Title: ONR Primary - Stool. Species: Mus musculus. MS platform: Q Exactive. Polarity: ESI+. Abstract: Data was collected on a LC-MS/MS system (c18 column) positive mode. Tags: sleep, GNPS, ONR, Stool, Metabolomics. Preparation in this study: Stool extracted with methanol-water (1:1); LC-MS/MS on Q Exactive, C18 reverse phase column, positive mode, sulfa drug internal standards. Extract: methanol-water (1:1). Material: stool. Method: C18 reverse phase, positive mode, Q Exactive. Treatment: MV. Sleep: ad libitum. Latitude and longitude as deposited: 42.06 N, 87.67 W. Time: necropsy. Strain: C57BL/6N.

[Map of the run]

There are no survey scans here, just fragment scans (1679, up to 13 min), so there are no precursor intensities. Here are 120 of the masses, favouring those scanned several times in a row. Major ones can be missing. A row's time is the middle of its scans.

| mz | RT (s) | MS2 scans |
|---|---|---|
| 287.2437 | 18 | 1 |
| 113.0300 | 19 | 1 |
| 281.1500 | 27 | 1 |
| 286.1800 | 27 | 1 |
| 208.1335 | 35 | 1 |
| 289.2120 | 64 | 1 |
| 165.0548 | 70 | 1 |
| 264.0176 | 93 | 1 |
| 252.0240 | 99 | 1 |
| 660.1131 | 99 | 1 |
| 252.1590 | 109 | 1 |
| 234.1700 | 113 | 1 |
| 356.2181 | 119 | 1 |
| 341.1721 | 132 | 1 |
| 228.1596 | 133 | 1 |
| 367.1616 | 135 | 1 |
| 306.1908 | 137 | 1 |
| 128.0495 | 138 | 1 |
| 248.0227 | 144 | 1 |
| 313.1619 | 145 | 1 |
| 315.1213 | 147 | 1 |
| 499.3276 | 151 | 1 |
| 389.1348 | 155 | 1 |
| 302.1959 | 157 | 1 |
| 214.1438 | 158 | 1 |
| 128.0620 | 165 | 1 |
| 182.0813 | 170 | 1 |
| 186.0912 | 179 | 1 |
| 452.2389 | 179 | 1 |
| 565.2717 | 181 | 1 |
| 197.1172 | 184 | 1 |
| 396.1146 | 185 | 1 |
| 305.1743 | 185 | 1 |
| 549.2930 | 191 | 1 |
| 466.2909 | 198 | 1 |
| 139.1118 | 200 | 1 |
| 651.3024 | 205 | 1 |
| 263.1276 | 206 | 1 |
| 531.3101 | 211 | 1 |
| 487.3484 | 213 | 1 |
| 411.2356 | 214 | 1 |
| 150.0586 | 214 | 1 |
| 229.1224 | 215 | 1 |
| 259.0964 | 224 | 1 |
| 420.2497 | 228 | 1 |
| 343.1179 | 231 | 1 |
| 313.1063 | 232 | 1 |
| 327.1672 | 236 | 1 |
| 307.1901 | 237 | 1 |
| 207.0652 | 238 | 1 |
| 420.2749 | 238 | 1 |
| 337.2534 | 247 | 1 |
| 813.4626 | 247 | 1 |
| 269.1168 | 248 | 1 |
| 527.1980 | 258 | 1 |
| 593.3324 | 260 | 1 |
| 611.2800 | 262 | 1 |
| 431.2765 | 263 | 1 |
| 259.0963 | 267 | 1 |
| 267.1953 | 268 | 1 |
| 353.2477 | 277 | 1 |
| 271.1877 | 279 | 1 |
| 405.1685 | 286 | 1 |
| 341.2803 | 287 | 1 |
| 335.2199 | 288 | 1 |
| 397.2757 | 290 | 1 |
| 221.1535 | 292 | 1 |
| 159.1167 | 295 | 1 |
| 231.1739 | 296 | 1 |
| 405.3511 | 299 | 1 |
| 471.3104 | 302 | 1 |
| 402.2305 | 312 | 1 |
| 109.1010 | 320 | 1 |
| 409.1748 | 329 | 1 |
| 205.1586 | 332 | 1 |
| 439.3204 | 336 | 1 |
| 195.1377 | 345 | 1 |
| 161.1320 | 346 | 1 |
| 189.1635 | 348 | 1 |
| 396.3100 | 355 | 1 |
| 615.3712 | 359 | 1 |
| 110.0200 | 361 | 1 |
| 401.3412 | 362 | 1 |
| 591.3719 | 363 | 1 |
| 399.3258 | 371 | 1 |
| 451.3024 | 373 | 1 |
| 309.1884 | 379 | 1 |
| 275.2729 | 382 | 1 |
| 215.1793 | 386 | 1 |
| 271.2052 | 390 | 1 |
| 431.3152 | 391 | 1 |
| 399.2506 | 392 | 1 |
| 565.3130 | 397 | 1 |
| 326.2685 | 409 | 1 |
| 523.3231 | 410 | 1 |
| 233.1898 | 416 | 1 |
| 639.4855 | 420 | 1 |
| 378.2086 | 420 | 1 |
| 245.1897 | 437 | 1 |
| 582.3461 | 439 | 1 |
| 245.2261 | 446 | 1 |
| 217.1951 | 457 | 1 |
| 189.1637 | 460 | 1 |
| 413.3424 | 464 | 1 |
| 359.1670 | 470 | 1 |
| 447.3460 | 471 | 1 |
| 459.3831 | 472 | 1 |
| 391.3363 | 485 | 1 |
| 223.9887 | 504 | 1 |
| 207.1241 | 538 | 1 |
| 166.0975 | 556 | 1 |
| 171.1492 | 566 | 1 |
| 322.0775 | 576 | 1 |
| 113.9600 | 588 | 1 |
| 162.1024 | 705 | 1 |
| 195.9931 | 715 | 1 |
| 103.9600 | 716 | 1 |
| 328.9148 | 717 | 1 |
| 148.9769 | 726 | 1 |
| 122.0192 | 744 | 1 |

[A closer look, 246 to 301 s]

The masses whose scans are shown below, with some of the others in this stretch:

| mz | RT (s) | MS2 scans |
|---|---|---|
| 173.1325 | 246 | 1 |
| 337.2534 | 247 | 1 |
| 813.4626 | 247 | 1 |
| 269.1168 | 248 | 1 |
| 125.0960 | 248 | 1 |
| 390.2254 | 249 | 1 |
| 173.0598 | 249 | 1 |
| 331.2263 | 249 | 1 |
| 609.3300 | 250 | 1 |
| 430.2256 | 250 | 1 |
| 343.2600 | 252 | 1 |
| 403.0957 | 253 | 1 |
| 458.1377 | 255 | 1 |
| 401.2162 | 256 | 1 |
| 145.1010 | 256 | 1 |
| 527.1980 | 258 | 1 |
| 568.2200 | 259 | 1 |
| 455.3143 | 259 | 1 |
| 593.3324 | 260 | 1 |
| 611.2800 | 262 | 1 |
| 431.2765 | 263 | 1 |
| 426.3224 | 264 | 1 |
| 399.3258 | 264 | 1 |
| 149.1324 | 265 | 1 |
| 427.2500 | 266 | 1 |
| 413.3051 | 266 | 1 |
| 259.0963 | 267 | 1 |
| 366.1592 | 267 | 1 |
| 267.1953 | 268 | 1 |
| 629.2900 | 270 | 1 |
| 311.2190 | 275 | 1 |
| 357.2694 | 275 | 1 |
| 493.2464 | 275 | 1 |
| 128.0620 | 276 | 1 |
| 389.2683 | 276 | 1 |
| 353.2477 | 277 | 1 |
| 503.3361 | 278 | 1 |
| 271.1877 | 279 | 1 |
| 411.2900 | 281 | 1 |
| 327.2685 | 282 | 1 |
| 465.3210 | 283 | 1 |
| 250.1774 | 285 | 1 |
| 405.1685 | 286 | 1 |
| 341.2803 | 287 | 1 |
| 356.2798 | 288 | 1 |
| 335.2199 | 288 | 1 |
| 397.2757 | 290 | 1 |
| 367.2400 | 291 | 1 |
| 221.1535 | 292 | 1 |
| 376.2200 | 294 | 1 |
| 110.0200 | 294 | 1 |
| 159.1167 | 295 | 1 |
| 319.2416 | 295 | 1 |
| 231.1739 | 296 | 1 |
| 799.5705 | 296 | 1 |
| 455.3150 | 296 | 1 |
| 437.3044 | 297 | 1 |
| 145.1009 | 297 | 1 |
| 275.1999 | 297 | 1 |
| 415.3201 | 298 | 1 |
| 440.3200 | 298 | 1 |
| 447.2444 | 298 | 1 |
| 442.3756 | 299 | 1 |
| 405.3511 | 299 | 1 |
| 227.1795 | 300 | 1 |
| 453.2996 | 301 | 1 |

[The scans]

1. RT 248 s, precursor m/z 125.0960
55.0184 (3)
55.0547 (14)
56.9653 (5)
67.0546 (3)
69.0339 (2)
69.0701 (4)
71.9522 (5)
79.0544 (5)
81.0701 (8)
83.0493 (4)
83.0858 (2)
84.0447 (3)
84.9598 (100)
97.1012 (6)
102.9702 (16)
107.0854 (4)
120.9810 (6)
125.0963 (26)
C8H13O+; most likely C8H12O as [M+H]+. No structure assigned. Much of the strong signal is not assigned to this ion.

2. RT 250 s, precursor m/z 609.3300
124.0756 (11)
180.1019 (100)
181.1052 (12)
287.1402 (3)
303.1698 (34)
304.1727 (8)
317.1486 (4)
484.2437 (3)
Ion formula probably C33H45N4O7+. Likely class: Tetrapyrroles and derivatives.
Peak assignments: 303.1698 C17H23N2O3+; 180.1019 C10H14NO2+; 124.0756 C7H10NO+

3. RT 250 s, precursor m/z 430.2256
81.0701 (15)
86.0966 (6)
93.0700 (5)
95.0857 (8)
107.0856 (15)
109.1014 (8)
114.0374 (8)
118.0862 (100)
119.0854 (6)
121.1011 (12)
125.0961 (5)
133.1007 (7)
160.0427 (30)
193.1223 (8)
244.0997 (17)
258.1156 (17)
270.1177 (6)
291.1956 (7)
Ion formula probably C21H36NO6S+.
Peak assignments: 291.1956 C18H27O3+; 258.1156 C12H20NO3S+; 244.0997 C11H18NO3S+; 193.1223 C12H17O2+; 160.0427 C6H10NO2S+; 133.1007 C10H13+; 125.0961 C8H13O+; 121.1011 C9H13+; 119.0854 C9H11+; 118.0862 C5H12NO2+; 114.0374 C5H8NS+; 109.1014 C8H13+; 107.0856 C8H11+; 95.0857 C7H11+; 93.0700 C7H9+; 86.0966 C5H12N+; 81.0701 C6H9+

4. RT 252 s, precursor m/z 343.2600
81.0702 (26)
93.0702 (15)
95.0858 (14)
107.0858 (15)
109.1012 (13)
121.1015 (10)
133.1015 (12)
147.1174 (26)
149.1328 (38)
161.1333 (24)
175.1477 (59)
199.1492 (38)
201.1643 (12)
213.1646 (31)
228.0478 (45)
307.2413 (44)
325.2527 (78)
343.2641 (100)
Ion formula probably C23H35O2+.
Peak assignments: 343.2641 C23H35O2+ (precursor); 325.2527 C23H33O+ (H2O lost); 307.2413 C23H31+ (2 H2O lost); 213.1646 C16H21+; 201.1643 C15H21+; 175.1477 C13H19+; 161.1333 C12H17+; 149.1328 C11H17+; 147.1174 C11H15+; 133.1015 C10H13+; 121.1015 C9H13+; 109.1012 C8H13+; 107.0858 C8H11+; 95.0858 C7H11+; 93.0702 C7H9+; 81.0702 C6H9+

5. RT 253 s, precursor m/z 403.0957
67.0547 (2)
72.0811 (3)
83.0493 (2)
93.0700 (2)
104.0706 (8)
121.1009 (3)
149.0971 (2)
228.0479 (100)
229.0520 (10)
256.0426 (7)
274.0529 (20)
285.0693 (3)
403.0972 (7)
Ion formula probably C19H19N2O6S+.
Peak assignments: 403.0972 C19H19N2O6S+ (precursor); 274.0529 C14H12NO3S+; 256.0426 C14H10NO2S+; 228.0479 C13H10NOS+; 104.0706 C4H10NO2+

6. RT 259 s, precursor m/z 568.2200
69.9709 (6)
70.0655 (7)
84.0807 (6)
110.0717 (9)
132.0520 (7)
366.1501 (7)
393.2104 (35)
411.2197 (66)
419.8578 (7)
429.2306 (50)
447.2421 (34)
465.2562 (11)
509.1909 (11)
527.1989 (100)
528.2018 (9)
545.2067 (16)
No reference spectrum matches. No confident formula. Fragments with one fitting formula: 84.0807 C5H10N+, 70.0655 C4H8N+.

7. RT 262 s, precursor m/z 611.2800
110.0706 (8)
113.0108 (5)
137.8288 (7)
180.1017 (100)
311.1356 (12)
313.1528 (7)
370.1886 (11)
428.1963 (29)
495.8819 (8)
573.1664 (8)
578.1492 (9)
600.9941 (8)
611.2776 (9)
C33H40N4NaO6+; most likely C33H40N4O6 as [M+Na]+. No structure assigned. This scan alone may not settle the call.
Peak assignments: 611.2776 C33H40N4NaO6+ (precursor); 370.1886 C22H25N3NaO+; 313.1528 C16H22N2NaO3+; 180.1017 C10H14NO2+; 110.0706 C5H8N3+

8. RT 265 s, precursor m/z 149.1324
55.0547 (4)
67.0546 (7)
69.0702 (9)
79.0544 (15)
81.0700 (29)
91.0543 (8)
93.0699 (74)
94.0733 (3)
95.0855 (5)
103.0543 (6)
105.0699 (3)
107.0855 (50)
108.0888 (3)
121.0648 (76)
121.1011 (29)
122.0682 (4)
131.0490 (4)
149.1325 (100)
Ion formula C11H17+; adduct and structure open.
Peak assignments: 149.1325 C11H17+ (precursor); 121.1011 C9H13+ (C2H4 lost); 107.0855 C8H11+ (C3H6 lost); 95.0855 C7H11+ (C4H6 lost); 93.0699 C7H9+ (C4H8 lost); 91.0543 C7H7+ (C4H10 lost); 81.0700 C6H9+ (C5H8 lost); 79.0544 C6H7+ (C5H10 lost); 69.0702 C5H9+ (C6H8 lost); 67.0546 C5H7+ (C6H10 lost); 55.0547 C4H7+ (C7H10 lost)

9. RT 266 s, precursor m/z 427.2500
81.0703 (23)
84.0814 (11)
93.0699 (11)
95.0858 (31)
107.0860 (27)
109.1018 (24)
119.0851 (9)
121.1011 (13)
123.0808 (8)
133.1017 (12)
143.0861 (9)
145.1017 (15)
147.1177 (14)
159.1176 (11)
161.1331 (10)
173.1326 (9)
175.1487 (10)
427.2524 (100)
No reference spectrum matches. No confident formula. Fragments with one fitting formula: 173.1326 C13H17+, 161.1331 C12H17+, 159.1176 C12H15+, 145.1017 C11H13+, 143.0861 C11H11+, 133.1017 C10H13+, 123.0808 C8H11O+, 121.1011 C9H13+, 119.0851 C9H11+, 109.1018 C8H13+, 107.0860 C8H11+, 95.0858 C7H11+, 93.0699 C7H9+, 84.0814 C5H10N+, 81.0703 C6H9+. Often a marker: 84.0814 (lysine or pipecolate immonium); isomers are possible.

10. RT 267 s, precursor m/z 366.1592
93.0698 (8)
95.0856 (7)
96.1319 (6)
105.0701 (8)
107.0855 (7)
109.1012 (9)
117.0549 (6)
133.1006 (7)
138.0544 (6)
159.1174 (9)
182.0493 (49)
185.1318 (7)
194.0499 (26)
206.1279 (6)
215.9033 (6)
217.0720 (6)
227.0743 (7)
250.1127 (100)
C16H24N5O3S+; most likely C16H23N5O3S as [M+H]+. No structure assigned.
Chance of each structure for C16H23N5O3S [M+H]+: CSc1nc(NCC=C(C)C)c2ncn(C3CC(O)C(CO)O3)c2n1 (in silico) (19%); none of these (81%)
Peak assignments: 250.1127 C11H16N5S+; 227.0743 C11H15O3S+; 217.0720 C10H9N4O2+; 206.1279 C11H16N3O+; 194.0499 C7H8N5S+; 182.0493 C6H8N5S+; 159.1174 C12H15+; 138.0544 C7H8NO2+; 133.1006 C10H13+; 117.0549 C5H9O3+; 109.1012 C8H13+; 107.0855 C8H11+; 105.0701 C8H9+; 95.0856 C7H11+; 93.0698 C7H9+

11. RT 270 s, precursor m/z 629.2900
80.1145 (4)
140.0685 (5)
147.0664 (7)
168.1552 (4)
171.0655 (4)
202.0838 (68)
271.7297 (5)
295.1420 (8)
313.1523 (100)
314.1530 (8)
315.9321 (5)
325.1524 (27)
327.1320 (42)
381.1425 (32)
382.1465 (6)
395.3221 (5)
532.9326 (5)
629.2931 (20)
C33H42N4NaO7+; most likely C33H42N4O7 as [M+Na]+. No structure assigned.
Peak assignments: 629.2931 C33H42N4NaO7+ (precursor); 381.1425 C19H22N2NaO5+; 327.1320 C16H20N2NaO4+; 325.1524 C17H22N2NaO3+; 313.1523 C16H22N2NaO3+; 295.1420 C16H20N2NaO2+; 202.0838 C10H13NNaO2+; 171.0655 C8H11O4+; 147.0664 C7H7N4+; 140.0685 C5H11NNaO2+

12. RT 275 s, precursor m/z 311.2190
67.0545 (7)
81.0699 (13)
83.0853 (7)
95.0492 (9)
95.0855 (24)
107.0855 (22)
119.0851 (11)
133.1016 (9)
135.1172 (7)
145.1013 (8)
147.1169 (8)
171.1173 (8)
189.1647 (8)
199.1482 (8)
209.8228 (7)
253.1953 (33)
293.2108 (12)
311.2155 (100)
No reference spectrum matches. No confident formula. Fragments with one fitting formula: 107.0855 C8H11+, 95.0855 C7H11+, 95.0492 C6H7O+, 83.0853 C6H11+, 81.0699 C6H9+, 67.0545 C5H7+.

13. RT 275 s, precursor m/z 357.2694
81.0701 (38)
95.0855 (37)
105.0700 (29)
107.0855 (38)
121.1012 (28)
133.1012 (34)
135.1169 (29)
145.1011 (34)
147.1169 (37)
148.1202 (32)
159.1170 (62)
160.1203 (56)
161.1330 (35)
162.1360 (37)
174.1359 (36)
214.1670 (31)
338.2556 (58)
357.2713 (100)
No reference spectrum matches. No confident formula. Fragments with one fitting formula: 147.1169 C11H15+, 145.1011 C11H13+, 135.1169 C10H15+, 133.1012 C10H13+, 121.1012 C9H13+, 107.0855 C8H11+, 105.0700 C8H9+, 95.0855 C7H11+, 81.0701 C6H9+.

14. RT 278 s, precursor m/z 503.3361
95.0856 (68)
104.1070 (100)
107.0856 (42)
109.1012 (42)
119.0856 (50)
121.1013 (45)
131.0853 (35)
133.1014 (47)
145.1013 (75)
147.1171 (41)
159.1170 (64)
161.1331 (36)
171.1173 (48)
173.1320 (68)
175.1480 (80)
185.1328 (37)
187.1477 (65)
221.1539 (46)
Ion formula C30H47O6+; adduct and structure open. Likely class: Prenol lipids.
Peak assignments: 221.1539 C14H21O2+; 187.1477 C14H19+; 185.1328 C14H17+; 175.1480 C13H19+; 173.1320 C13H17+; 171.1173 C13H15+; 161.1331 C12H17+; 159.1170 C12H15+; 147.1171 C11H15+; 145.1013 C11H13+; 133.1014 C10H13+; 131.0853 C10H11+; 121.1013 C9H13+; 119.0856 C9H11+; 109.1012 C8H13+; 107.0856 C8H11+; 95.0856 C7H11+

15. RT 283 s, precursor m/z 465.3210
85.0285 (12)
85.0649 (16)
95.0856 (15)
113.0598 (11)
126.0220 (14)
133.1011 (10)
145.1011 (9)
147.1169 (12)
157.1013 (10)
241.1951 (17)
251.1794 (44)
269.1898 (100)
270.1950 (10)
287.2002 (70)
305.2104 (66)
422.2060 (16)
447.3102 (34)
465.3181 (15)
C27H45O6+; most likely C27H44O6 as [M+H]+. No structure assigned.
Peak assignments: 465.3181 C27H45O6+ (precursor); 447.3102 C27H43O5+ (H2O lost); 305.2104 C19H29O3+; 287.2002 C19H27O2+; 251.1794 C19H23+; 241.1951 C18H25+; 157.1013 C12H13+; 147.1169 C11H15+; 145.1011 C11H13+; 133.1011 C10H13+; 113.0598 C6H9O2+; 95.0856 C7H11+; 85.0649 C5H9O+; 85.0285 C4H5O2+

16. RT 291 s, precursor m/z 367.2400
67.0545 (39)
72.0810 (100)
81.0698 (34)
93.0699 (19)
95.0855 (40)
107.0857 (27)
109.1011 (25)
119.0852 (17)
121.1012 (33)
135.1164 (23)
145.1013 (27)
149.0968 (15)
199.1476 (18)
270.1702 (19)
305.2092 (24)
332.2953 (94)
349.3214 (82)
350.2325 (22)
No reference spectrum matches. No confident formula. Fragments with one fitting formula: 149.0968 C10H13O+, 145.1013 C11H13+, 135.1164 C10H15+, 121.1012 C9H13+, 119.0852 C9H11+, 109.1011 C8H13+, 107.0857 C8H11+, 95.0855 C7H11+, 93.0699 C7H9+, 81.0698 C6H9+, 72.0810 C4H10N+, 67.0545 C5H7+.

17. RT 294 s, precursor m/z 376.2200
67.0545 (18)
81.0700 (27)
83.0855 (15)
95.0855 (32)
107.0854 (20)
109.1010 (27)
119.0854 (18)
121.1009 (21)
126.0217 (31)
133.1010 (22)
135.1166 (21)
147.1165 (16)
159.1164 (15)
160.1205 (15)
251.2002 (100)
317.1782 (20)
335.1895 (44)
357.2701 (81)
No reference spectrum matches. No confident formula. Fragments with one fitting formula: 159.1164 C12H15+, 147.1165 C11H15+, 135.1166 C10H15+, 133.1010 C10H13+, 121.1009 C9H13+, 119.0854 C9H11+, 109.1010 C8H13+, 107.0854 C8H11+, 95.0855 C7H11+, 83.0855 C6H11+, 81.0700 C6H9+, 67.0545 C5H7+.

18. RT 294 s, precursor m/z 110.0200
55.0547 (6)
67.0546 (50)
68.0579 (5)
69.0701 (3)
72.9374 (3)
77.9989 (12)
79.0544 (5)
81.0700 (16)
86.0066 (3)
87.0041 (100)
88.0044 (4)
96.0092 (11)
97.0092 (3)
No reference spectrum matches. No confident formula.

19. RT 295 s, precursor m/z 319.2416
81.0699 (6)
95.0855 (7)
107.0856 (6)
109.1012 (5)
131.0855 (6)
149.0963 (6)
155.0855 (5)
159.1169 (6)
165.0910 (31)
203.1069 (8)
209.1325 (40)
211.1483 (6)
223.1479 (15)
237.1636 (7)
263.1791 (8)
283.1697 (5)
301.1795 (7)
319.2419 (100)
Ion formula probably C24H31+. The call may need more than this one scan.
Peak assignments: 319.2419 C24H31+ (precursor); 263.1791 C20H23+ (C4H8 lost); 237.1636 C18H21+ (C6H10 lost); 223.1479 C17H19+ (C7H12 lost); 211.1483 C16H19+; 209.1325 C16H17+; 159.1169 C12H15+; 155.0855 C12H11+; 131.0855 C10H11+; 109.1012 C8H13+; 107.0856 C8H11+; 95.0855 C7H11+; 81.0699 C6H9+

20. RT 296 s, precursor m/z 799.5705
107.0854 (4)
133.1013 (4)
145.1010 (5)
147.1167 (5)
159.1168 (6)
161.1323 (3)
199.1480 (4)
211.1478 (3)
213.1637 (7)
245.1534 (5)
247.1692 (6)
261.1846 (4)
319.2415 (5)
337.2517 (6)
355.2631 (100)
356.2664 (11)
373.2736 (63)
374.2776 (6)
Ion formula probably C48H79O9+. This ion alone may not settle the call.
Peak assignments: 373.2736 C24H37O3+; 355.2631 C24H35O2+; 337.2517 C24H33O+; 319.2415 C24H31+; 247.1692 C16H23O2+; 245.1534 C16H21O2+; 213.1637 C16H21+; 199.1480 C15H19+; 159.1168 C12H15+; 147.1167 C11H15+; 145.1010 C11H13+

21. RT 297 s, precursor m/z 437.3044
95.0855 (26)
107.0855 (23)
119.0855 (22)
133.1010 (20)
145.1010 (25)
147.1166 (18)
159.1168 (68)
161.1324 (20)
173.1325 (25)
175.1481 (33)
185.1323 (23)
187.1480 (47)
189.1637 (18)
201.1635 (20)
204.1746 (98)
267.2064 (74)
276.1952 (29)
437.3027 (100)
Ion formula probably C29H41O3+. This ion alone may not settle the call.
Peak assignments: 437.3027 C29H41O3+ (precursor); 201.1635 C15H21+; 189.1637 C14H21+; 187.1480 C14H19+; 185.1323 C14H17+; 175.1481 C13H19+; 173.1325 C13H17+; 161.1324 C12H17+; 159.1168 C12H15+; 147.1166 C11H15+; 145.1010 C11H13+; 133.1010 C10H13+; 119.0855 C9H11+; 107.0855 C8H11+; 95.0855 C7H11+

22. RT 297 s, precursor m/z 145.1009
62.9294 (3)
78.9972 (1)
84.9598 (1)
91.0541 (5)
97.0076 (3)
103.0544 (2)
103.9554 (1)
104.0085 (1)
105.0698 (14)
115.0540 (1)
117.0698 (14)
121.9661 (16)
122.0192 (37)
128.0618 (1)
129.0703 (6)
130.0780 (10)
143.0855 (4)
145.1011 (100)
Ion formula C11H13+; adduct and structure open.

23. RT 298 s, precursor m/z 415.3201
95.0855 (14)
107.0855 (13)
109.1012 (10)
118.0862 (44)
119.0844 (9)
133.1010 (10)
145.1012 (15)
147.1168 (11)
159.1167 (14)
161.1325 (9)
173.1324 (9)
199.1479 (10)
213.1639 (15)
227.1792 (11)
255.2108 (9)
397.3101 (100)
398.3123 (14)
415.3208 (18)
[M+H-2H2O]+ of C27H46O5; probably trihydroxycholestanoic acid, CC(CCCC(C)C1CCC2C3C(O)CC4CC(O)CCC4(C)C3CC(O)C12C)C(=O)O or a near isomer.
Chance of each structure for C27H46O5 [M+H-2H2O]+: trihydroxycholestanoic acid, CC(CCCC(C)C1CCC2C3C(O)CC4CC(O)CCC4(C)C3CC(O)C12C)C(=O)O (21%); CC(CCCC(C)C1CC(O)C2C3C(O)CC4CC(O)CCC4(C)C3CCC12C)C(=O)O (6%); CCC1C(O)C2C(CC(O)C3(C)C(C(C)CC(C)C(=O)O)CCC23)C2(C)CCC(O)CC12 (4%); none of these (69%)
Peak assignments: 415.3208 C27H43O3+ (precursor); 397.3101 C27H41O2+ (H2O lost); 255.2108 C19H27+; 227.1792 C17H23+; 213.1639 C16H21+; 199.1479 C15H19+; 173.1324 C13H17+; 161.1325 C12H17+; 159.1167 C12H15+; 147.1168 C11H15+; 145.1012 C11H13+; 133.1010 C10H13+; 109.1012 C8H13+; 107.0855 C8H11+; 95.0855 C7H11+

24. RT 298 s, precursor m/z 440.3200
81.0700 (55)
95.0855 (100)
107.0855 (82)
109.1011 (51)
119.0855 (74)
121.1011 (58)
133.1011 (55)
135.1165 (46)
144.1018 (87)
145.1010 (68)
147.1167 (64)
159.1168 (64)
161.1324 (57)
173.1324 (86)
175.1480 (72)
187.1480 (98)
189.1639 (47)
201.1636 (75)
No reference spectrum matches. Formula candidates: C25H46NO3S+, score 0.53; C21H46NO8+, score 0.47. If right, neutral C25H45NO3S, [M+H]+. Under C25H46NO3S+: fragments: 201.1636 C15H21+, 189.1639 C14H21+, 187.1480 C14H19+, 175.1480 C13H19+, 173.1324 C13H17+, 161.1324 C12H17+, 159.1168 C12H15+, 147.1167 C11H15+, 145.1010 C11H13+, 144.1018 C7H14NO2+, 135.1165 C10H15+, 133.1011 C10H13+, 121.1011 C9H13+, 119.0855 C9H11+, 109.1011 C8H13+, 107.0855 C8H11+, 95.0855 C7H11+, 81.0700 C6H9+.

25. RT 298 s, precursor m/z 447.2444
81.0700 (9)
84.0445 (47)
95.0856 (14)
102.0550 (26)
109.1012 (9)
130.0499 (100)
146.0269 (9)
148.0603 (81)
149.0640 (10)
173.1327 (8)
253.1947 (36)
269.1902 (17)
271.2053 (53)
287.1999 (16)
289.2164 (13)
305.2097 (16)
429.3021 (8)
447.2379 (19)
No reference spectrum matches. No confident formula. Fragments with one fitting formula: 173.1327 C13H17+, 130.0499 C5H8NO3+, 109.1012 C8H13+, 102.0550 C4H8NO2+, 95.0856 C7H11+, 84.0445 C4H6NO+, 81.0700 C6H9+. Often a marker: 84.0445 (glutamate or glutamine fragment); isomers are possible.

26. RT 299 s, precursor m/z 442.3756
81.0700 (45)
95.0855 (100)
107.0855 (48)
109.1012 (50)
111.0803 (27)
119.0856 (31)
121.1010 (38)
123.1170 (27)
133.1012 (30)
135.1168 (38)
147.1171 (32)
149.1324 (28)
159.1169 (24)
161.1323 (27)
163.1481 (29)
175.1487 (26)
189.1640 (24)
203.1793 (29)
Ion formula C30H49O2+; adduct and structure open. Likely class: Prenol lipids. What was isolated is the M+1 isotope of that ion.

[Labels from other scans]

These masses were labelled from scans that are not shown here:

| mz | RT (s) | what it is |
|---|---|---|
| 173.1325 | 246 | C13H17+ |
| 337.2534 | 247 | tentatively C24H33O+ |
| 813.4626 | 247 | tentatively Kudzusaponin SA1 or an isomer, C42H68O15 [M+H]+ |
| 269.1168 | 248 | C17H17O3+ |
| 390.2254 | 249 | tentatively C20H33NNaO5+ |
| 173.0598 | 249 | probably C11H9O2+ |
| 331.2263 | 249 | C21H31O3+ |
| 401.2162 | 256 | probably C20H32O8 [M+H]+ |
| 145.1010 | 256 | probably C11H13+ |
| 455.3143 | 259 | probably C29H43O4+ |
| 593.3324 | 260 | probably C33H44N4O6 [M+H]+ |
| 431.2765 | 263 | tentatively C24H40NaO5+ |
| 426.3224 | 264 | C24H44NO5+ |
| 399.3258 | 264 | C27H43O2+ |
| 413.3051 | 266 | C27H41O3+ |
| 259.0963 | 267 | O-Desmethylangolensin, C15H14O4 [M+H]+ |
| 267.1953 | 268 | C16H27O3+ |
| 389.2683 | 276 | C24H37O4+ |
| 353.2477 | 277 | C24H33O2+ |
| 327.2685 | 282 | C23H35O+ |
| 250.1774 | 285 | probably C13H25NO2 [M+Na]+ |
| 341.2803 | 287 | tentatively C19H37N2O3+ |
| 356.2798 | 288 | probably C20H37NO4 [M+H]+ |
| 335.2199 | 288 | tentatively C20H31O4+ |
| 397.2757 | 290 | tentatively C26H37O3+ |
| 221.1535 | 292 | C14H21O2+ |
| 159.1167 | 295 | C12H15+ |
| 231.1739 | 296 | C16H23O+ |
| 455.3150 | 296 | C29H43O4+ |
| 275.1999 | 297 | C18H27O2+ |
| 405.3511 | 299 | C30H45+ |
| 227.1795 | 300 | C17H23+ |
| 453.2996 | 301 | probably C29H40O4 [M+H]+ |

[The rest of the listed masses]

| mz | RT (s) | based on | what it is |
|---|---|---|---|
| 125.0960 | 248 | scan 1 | probably C8H12O [M+H]+ (the spectrum may be mixed) |
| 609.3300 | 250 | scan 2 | tentatively C33H45N4O7+ |
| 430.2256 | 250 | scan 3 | tentatively C21H36NO6S+ |
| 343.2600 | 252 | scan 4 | tentatively C23H35O2+ |
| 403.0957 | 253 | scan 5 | tentatively C19H19N2O6S+ |
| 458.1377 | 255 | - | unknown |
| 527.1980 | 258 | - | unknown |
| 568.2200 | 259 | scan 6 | unknown |
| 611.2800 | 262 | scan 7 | probably C33H40N4O6 [M+Na]+ |
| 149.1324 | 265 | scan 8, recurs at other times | C11H17+ (perhaps background, or a peak's tail) |
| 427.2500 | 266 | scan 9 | unknown |
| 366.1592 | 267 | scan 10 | probably C16H23N5O3S [M+H]+ |
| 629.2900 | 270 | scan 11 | probably C33H42N4O7 [M+Na]+ |
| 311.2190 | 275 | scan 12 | unknown |
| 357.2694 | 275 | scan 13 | unknown |
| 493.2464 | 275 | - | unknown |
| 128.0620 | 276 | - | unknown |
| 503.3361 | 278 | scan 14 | C30H47O6+ |
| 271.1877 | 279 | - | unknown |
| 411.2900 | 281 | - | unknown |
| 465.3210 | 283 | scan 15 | probably C27H44O6 [M+H]+ |
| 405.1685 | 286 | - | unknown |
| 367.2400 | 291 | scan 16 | unknown |
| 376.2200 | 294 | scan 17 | unknown |
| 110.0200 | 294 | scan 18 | unknown |
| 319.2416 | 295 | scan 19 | tentatively C24H31+ |
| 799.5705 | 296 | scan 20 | tentatively C48H79O9+ |
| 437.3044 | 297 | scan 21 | tentatively C29H41O3+ |
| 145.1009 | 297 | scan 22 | probably C11H13+ |
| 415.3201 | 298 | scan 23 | likely trihydroxycholestanoic acid or an isomer, C27H46O5 [M+H-2H2O]+ |
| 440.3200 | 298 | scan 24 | unknown |
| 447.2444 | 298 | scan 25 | unknown |
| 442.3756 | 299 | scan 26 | perhaps an isotope peak of C30H49O2+ |